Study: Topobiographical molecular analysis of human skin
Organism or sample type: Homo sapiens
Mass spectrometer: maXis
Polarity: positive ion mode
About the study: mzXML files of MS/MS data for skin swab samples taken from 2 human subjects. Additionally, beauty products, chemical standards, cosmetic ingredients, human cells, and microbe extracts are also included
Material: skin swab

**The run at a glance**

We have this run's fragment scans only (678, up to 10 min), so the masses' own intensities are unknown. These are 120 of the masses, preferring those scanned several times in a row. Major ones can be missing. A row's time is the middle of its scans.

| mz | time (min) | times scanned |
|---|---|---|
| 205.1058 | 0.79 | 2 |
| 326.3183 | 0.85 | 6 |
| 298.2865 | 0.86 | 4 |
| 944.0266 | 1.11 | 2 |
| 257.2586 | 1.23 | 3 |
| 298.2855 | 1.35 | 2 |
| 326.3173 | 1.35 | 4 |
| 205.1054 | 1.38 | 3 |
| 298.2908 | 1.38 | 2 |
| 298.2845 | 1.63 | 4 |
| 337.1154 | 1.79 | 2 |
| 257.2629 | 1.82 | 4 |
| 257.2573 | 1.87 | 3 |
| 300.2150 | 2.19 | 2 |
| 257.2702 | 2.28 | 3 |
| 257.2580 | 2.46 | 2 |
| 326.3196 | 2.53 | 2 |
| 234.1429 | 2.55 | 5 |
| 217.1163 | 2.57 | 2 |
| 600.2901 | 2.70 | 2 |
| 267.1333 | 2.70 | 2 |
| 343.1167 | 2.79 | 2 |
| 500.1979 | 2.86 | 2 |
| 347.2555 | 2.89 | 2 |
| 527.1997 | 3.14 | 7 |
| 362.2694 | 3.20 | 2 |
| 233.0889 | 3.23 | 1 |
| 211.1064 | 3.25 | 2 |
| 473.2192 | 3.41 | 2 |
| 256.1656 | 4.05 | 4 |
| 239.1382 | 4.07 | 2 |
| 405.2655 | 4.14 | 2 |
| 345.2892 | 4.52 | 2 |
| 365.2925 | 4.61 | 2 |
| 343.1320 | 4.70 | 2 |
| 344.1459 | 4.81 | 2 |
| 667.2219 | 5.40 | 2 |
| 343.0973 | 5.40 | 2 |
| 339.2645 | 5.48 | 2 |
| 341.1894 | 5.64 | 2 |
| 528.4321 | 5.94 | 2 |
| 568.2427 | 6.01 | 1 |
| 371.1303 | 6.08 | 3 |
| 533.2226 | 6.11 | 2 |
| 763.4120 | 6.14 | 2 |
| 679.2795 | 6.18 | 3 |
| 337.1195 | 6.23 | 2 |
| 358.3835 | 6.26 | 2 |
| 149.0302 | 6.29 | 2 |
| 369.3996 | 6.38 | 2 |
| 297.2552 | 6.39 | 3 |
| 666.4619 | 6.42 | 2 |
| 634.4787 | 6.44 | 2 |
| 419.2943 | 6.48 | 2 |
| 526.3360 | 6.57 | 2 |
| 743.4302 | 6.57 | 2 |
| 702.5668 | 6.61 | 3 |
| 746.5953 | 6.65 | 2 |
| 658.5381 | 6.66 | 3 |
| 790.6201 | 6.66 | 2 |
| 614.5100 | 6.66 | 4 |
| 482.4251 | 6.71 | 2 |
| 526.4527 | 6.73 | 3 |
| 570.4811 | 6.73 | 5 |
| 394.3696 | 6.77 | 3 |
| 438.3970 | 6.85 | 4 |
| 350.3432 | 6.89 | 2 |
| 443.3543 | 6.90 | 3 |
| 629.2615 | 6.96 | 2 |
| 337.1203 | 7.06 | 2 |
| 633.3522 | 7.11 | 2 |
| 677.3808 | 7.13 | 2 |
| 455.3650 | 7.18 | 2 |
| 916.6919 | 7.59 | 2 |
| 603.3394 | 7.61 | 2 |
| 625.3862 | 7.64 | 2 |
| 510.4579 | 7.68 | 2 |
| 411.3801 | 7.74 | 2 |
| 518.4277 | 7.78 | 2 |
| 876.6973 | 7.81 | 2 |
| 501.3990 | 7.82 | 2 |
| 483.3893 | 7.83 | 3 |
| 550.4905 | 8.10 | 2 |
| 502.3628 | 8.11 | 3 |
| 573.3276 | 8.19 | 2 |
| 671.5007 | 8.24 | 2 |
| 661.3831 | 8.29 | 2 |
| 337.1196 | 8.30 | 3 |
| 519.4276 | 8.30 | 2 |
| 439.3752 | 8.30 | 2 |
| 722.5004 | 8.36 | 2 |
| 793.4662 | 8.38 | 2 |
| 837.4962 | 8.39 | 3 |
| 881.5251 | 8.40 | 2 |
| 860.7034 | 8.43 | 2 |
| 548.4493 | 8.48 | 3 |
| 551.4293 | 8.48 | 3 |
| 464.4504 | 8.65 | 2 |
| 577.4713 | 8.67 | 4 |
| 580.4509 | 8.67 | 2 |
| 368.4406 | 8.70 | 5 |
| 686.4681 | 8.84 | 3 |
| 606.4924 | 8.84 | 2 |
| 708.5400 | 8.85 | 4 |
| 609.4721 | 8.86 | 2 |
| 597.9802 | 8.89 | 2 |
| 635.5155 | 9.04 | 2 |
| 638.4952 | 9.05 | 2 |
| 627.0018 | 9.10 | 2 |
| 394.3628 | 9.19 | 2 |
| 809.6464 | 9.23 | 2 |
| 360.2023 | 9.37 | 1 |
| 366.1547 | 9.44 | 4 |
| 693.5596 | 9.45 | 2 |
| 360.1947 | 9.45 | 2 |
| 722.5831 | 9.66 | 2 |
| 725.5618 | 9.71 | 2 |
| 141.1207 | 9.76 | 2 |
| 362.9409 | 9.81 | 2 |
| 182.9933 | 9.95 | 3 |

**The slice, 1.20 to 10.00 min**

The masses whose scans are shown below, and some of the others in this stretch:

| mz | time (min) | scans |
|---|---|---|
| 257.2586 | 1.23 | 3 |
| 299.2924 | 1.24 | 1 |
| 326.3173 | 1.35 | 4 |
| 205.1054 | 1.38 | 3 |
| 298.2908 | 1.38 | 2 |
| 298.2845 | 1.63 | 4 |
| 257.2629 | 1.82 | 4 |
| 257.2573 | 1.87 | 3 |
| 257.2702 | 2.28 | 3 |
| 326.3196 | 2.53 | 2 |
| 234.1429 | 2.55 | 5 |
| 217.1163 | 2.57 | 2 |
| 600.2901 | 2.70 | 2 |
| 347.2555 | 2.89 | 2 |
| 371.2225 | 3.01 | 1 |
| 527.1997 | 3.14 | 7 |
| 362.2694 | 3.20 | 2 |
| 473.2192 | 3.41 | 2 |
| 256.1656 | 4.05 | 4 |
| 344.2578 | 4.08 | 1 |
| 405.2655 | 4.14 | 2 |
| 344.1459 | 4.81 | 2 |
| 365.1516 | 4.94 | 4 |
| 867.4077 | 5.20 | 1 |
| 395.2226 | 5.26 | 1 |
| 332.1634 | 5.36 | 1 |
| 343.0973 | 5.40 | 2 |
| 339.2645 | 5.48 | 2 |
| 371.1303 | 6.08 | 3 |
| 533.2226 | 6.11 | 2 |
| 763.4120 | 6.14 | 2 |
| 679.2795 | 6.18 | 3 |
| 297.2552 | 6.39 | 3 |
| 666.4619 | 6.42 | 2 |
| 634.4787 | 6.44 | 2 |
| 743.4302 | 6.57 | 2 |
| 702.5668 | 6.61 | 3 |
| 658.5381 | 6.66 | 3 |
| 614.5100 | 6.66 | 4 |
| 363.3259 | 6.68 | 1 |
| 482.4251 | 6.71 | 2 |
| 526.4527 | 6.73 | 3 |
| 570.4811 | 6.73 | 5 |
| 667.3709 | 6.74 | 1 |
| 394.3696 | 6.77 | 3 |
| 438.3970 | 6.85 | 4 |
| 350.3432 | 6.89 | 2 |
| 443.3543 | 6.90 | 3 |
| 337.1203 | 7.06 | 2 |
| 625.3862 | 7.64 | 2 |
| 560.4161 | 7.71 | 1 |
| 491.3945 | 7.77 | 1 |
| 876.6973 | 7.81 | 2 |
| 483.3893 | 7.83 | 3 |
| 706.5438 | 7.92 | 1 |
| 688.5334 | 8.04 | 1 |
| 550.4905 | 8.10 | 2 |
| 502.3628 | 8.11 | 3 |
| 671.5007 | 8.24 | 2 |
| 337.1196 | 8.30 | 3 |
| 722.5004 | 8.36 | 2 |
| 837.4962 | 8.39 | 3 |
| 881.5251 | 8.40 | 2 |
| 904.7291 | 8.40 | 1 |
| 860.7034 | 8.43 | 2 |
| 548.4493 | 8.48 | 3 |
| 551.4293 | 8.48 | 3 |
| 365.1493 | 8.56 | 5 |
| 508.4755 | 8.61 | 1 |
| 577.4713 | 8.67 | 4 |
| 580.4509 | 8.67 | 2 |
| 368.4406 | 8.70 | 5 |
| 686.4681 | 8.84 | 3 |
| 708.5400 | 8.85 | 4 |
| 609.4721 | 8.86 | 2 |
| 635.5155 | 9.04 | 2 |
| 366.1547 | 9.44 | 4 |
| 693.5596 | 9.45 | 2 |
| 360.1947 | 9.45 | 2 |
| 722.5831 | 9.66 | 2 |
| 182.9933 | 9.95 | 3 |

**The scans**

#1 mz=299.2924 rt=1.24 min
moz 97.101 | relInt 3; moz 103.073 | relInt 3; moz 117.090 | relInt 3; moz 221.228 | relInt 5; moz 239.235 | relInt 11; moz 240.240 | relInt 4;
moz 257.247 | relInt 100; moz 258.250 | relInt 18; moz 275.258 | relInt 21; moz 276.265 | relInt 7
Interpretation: Best ion formula, uncertain: C19H39O2+. (p = 0.75).
Annotated peaks:
257.247 = C16H33O2+ loss of C3H6
239.235 = C16H31O+ loss of C3H8O
Candidates for C19H38O2 [M+H]+, with the chance of each:
Isopropyl palmitate, CCCCCCCCCCCCCCCC(=O)OC(C)C 0.19
Methyl stearate, CCCCCCCCCCCCCCCCCC(=O)OC 0.04
other 0.77

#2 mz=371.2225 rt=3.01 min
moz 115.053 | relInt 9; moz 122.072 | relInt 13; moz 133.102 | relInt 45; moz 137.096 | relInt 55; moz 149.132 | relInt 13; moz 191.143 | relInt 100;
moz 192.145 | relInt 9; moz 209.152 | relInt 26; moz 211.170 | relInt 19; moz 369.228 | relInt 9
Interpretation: Best ion formula, uncertain: C23H31O4+. (p = 0.59).
Annotated peaks:
211.170 = C13H23O2+ loss of C10H8O2
209.152 = C13H21O2+ loss of C10H10O2
191.143 = C13H19O+ loss of C10H12O3
149.132 = C11H17+
137.096 = C9H13O+
133.102 = C10H13+
115.053 = C9H7+

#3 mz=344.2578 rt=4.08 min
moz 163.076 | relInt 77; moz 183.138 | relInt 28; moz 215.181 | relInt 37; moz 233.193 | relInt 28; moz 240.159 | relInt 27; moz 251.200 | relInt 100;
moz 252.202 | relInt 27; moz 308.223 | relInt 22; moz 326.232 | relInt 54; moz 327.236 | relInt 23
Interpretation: Best ion formula, uncertain: C22H34NO2+.

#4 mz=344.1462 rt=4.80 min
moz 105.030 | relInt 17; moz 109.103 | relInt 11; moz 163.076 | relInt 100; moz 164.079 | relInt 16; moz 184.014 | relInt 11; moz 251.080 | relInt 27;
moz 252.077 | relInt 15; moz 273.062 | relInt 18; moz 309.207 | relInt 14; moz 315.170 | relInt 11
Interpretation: C19H22NO5+; most likely C19H21NO5 as [M+H]+. No structure assigned. This scan alone may not settle the call. (p = 0.72).
Annotated peaks:
163.076 = C10H11O2+ loss of C9H11NO3

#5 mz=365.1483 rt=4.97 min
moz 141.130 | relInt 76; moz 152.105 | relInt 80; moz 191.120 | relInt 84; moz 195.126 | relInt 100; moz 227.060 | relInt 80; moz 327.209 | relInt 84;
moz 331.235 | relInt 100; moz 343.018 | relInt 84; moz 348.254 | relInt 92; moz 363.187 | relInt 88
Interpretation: Best ion formula, uncertain: C19H22N2NaO4+. This ion alone may not settle the call.

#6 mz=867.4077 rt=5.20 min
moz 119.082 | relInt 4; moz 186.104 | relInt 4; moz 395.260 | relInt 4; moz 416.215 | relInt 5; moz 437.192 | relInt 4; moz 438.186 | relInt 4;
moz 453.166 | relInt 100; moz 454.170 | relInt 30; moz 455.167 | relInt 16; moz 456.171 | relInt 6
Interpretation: Best ion formula, uncertain: C40H65O20+. The selected precursor is its M+2 isotope peak. (p = 0.53)

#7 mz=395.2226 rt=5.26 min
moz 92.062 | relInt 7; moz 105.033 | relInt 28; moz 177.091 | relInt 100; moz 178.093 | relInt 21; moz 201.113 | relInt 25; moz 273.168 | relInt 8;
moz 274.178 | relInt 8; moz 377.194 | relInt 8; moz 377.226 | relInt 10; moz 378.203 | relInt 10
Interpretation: Best ion formula, uncertain: C25H31O4+. This scan alone may not settle the call. (p = 0.73).
Annotated peaks:
201.113 = C10H17O4+ loss of C15H14
177.091 = C11H13O2+
105.033 = C7H5O+

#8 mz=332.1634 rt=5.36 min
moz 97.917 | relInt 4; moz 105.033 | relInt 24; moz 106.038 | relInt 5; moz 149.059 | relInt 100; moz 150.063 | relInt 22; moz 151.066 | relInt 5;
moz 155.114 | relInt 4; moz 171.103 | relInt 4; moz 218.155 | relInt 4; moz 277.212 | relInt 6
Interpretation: Best ion formula, uncertain: C16H27ClNO4+. The call may need more than this one scan. (p = 0.62).
Annotated peaks:
149.059 = C9H9O2+
105.033 = C7H5O+
Candidates for C16H23ClO4 [M+NH4]+, with the chance of each:
O=C(OCCOCCOCCCCCCl)c1ccccc1 (in silico) 0.12
other 0.88

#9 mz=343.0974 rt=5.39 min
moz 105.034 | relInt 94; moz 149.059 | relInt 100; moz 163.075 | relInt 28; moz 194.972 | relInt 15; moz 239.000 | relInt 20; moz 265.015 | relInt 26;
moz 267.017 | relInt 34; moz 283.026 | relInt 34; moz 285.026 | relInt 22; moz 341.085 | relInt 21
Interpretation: Reads as calcium adduct ion (CaC18H23O2S+). (p = 0.55)

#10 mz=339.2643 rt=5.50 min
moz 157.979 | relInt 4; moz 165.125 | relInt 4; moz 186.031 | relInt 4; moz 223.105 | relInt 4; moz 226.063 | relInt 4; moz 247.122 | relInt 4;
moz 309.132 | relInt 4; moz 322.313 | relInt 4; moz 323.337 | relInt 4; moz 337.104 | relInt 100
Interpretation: Best ion formula, uncertain: C19H35N2O3+. This ion alone may not settle the call. Some main peaks are unassigned, so the spectrum may be mixed.

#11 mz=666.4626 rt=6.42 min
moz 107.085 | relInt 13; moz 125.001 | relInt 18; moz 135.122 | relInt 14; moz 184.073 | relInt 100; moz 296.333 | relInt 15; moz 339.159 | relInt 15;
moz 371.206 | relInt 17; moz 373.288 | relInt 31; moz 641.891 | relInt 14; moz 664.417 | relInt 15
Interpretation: Best ion formula, uncertain: C34H69NO9P+. This scan alone may not settle the call. (p = 0.79).
Annotated peaks:
373.288 = C21H42O3P+
296.333 = C20H42N+
125.001 = C2H6O4P+
107.085 = C8H11+

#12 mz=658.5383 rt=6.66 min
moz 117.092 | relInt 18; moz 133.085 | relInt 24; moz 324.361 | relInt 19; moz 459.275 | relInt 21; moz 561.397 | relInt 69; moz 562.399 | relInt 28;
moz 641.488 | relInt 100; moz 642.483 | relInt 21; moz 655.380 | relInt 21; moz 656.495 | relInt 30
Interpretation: Best ion formula, uncertain: C41H72NO5+.

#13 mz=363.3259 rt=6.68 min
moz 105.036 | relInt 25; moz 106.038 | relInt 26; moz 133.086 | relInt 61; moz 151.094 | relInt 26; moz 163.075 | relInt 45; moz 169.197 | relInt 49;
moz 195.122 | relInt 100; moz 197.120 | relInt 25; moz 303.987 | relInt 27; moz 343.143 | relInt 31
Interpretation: Best ion formula, uncertain: C22H44NaO2+. This ion alone may not settle the call. Some main peaks are unassigned, so the spectrum may be mixed.

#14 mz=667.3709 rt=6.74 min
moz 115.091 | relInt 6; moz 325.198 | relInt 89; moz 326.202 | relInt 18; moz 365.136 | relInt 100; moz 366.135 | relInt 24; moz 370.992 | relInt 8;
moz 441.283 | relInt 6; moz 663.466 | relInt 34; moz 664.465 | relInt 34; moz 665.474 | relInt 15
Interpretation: Best ion formula, uncertain: C30H60NaO12S+. This ion alone may not settle the call.

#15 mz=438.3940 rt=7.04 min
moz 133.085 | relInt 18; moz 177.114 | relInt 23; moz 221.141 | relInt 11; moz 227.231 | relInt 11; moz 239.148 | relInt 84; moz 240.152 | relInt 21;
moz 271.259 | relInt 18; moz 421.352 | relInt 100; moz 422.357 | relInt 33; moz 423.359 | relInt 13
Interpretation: Best ion formula, uncertain: C27H52NO3+. This ion alone may not settle the call.

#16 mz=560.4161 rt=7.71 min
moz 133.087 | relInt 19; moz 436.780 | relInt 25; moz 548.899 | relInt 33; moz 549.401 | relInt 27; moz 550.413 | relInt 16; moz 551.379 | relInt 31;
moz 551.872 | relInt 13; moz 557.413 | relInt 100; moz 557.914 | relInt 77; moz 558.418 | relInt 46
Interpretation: Best ion formula, uncertain: C28H59NNaO8+. This ion alone may not settle the call. Some main peaks are unassigned, so the spectrum may be mixed.

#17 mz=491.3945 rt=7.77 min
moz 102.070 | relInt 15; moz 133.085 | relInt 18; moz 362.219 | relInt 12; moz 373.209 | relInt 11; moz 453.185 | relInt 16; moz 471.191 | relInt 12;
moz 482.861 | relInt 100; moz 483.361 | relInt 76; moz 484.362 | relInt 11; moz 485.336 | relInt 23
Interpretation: Best ion formula, uncertain: C27H55O7+. This ion alone may not settle the call. Some main peaks are unassigned, so the spectrum may be mixed.

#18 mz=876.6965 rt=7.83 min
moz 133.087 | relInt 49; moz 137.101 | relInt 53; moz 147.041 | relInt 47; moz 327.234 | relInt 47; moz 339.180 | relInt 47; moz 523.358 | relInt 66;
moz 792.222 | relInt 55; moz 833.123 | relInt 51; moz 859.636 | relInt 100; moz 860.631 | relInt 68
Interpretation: Best ion formula, uncertain: C56H94NO6+. This scan alone may not settle the call.

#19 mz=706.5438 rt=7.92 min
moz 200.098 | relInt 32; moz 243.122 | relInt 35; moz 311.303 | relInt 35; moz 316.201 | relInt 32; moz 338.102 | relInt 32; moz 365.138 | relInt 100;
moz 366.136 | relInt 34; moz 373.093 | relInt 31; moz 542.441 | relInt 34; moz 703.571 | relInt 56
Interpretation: Best ion formula, uncertain: C38H77NO8P+. This scan alone may not settle the call.

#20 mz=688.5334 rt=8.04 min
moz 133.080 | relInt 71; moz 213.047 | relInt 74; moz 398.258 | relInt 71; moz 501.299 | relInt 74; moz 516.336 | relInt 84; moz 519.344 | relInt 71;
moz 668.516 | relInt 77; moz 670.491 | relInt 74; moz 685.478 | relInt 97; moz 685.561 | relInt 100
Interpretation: Best ion formula, uncertain: C36H75NNaO9+. This ion alone may not settle the call.

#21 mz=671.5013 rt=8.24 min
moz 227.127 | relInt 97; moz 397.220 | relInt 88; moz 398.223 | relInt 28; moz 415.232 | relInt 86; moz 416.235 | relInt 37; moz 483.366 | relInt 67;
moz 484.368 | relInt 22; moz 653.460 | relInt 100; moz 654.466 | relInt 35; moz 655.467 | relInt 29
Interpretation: Best ion formula, uncertain: C38H71O9+.

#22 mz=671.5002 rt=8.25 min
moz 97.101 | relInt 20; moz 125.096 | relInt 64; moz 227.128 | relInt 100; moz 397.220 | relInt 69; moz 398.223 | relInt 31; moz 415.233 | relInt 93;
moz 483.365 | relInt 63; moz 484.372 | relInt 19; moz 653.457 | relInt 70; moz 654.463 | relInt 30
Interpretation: Best ion formula, uncertain: C38H71O9+. (p = 0.54).
Annotated peaks:
483.365 = C28H51O6+ loss of C10H20O3
415.233 = C21H35O8+
227.128 = C12H19O4+
125.096 = C8H13O+
97.101 = C7H13+

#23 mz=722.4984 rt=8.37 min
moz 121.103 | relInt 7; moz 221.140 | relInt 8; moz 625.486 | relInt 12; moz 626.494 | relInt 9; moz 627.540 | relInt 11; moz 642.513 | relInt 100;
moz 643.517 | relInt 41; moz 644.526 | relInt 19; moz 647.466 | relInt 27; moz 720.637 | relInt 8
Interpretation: Best ion formula, uncertain: C37H73NO10P+.

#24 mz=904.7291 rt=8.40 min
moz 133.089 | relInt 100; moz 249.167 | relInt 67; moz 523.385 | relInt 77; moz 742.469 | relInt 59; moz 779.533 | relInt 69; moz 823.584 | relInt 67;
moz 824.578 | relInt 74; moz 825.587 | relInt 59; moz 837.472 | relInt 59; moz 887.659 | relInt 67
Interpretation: Best ion formula, uncertain: C58H98NO6+. This scan alone may not settle the call.

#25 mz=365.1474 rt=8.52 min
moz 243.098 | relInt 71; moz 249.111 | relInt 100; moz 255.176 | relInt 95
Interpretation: Best ion formula, uncertain: C19H22N2NaO4+. (p = 0.51)

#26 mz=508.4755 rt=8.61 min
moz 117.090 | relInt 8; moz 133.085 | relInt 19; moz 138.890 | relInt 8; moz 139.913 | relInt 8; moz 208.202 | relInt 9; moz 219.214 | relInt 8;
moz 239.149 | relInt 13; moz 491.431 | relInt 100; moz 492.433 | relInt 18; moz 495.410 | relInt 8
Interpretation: Best ion formula, uncertain: C32H62NO3+. This scan alone may not settle the call.

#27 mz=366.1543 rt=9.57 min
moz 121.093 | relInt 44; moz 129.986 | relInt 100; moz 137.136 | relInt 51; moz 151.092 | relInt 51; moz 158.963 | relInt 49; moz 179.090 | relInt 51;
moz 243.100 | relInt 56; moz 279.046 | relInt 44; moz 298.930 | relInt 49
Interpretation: Best ion formula, uncertain: C16H25NNaO7+. This ion alone may not settle the call. (p = 0.72).
Annotated peaks:
279.046 = C11H12NaO7+ loss of C5H13N
179.090 = C7H15O5+ loss of C9H10NNaO2

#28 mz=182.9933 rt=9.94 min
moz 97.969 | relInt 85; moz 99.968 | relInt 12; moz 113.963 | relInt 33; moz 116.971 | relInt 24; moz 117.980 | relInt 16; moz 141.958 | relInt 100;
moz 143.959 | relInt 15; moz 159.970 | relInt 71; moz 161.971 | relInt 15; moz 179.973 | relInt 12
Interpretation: Reads as inorganic or metal-containing ion. (p = 0.80)

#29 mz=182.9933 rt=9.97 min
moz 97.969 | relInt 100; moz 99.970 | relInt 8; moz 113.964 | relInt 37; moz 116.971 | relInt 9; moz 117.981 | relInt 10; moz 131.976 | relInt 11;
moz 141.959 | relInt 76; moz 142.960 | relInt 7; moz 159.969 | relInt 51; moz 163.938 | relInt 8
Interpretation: Reads as inorganic or metal-containing ion. (p = 0.80)

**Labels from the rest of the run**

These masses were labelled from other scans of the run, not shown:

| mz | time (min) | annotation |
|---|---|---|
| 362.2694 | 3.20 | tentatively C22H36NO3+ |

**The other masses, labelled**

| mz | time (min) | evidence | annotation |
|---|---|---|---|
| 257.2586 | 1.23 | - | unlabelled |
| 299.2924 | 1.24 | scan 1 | tentatively C19H39O2+ |
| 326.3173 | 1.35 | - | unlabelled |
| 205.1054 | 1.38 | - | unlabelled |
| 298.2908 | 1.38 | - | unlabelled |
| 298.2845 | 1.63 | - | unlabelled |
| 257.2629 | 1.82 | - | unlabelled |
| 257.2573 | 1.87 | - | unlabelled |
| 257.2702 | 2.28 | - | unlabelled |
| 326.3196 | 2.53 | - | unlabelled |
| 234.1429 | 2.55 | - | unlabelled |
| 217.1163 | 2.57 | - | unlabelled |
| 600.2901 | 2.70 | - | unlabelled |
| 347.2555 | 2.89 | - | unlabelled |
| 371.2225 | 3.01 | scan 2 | tentatively C23H31O4+ |
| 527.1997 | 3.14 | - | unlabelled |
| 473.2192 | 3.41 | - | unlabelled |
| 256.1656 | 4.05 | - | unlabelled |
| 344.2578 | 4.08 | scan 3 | tentatively C22H34NO2+ |
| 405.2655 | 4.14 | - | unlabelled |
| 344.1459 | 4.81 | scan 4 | probably C19H21NO5 [M+H]+ |
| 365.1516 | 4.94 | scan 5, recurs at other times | tentatively C19H22N2NaO4+ (perhaps background, or a peak's tail) |
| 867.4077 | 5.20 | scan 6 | perhaps an isotope peak of C40H65O20+ |
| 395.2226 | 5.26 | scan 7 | tentatively C25H31O4+ |
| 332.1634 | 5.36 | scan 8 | tentatively C16H27ClNO4+ |
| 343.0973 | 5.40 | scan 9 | probably a calcium adduct ion |
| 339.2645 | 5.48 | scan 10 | tentatively C19H35N2O3+ (the spectrum may be mixed) |
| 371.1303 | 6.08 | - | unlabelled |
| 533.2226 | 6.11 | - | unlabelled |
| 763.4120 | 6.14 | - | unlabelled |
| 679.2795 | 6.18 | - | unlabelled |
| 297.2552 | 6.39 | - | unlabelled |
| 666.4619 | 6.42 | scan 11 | tentatively C34H69NO9P+ |
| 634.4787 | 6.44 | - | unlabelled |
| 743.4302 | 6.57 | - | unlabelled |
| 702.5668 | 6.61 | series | probably an ethoxylated polymer, one of a series 44.026 Da apart in neutral mass |
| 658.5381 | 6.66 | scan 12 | tentatively C41H72NO5+, in a PEG-type series, so probably a contaminant |
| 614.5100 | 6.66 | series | probably an ethoxylated polymer, one of a series 44.026 Da apart in neutral mass |
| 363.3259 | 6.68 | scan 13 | tentatively C22H44NaO2+ (the spectrum may be mixed) |
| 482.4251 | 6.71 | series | probably an ethoxylated polymer, one of a series 44.026 Da apart in neutral mass |
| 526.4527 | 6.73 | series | probably an ethoxylated polymer, one of a series 44.026 Da apart in neutral mass |
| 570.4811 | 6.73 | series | probably an ethoxylated polymer, one of a series 44.026 Da apart in neutral mass |
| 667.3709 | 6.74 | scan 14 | tentatively C30H60NaO12S+ |
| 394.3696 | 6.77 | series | probably an ethoxylated polymer, one of a series 44.026 Da apart in neutral mass |
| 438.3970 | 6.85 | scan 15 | tentatively C27H52NO3+, in a PEG-type series, so probably a contaminant |
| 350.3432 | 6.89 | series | probably an ethoxylated polymer, one of a series 44.026 Da apart in neutral mass |
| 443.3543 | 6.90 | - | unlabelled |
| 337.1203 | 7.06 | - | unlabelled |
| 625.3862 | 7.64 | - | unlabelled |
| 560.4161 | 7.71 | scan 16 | tentatively C28H59NNaO8+ (the spectrum may be mixed) |
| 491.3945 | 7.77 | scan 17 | tentatively C27H55O7+ (the spectrum may be mixed) |
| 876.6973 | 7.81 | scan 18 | tentatively C56H94NO6+ |
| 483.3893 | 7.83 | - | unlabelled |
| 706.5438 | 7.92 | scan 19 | tentatively C38H77NO8P+ |
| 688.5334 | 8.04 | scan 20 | tentatively C36H75NNaO9+ |
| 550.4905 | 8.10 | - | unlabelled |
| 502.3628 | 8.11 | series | probably an ethoxylated polymer, one of a series 44.026 Da apart in neutral mass |
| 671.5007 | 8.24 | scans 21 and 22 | tentatively C38H71O9+ |
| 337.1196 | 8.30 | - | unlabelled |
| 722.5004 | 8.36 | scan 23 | tentatively C37H73NO10P+, in a PEG-type series, so probably a contaminant |
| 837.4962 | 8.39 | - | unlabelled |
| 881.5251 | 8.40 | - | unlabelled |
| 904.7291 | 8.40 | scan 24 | tentatively C58H98NO6+ |
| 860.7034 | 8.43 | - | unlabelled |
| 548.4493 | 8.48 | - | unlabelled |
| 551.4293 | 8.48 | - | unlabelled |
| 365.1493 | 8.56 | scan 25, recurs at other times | tentatively C19H22N2NaO4+ (perhaps background, or a peak's tail) |
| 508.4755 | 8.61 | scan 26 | tentatively C32H62NO3+ |
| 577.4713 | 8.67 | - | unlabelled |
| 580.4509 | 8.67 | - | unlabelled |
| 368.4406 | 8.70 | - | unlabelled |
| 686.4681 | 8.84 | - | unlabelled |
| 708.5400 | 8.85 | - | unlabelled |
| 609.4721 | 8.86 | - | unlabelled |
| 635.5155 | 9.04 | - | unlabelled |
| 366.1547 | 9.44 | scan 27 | tentatively C16H25NNaO7+ |
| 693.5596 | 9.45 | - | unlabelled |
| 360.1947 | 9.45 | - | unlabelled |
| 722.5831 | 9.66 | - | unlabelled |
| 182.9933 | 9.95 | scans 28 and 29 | probably an inorganic or metal-containing ion |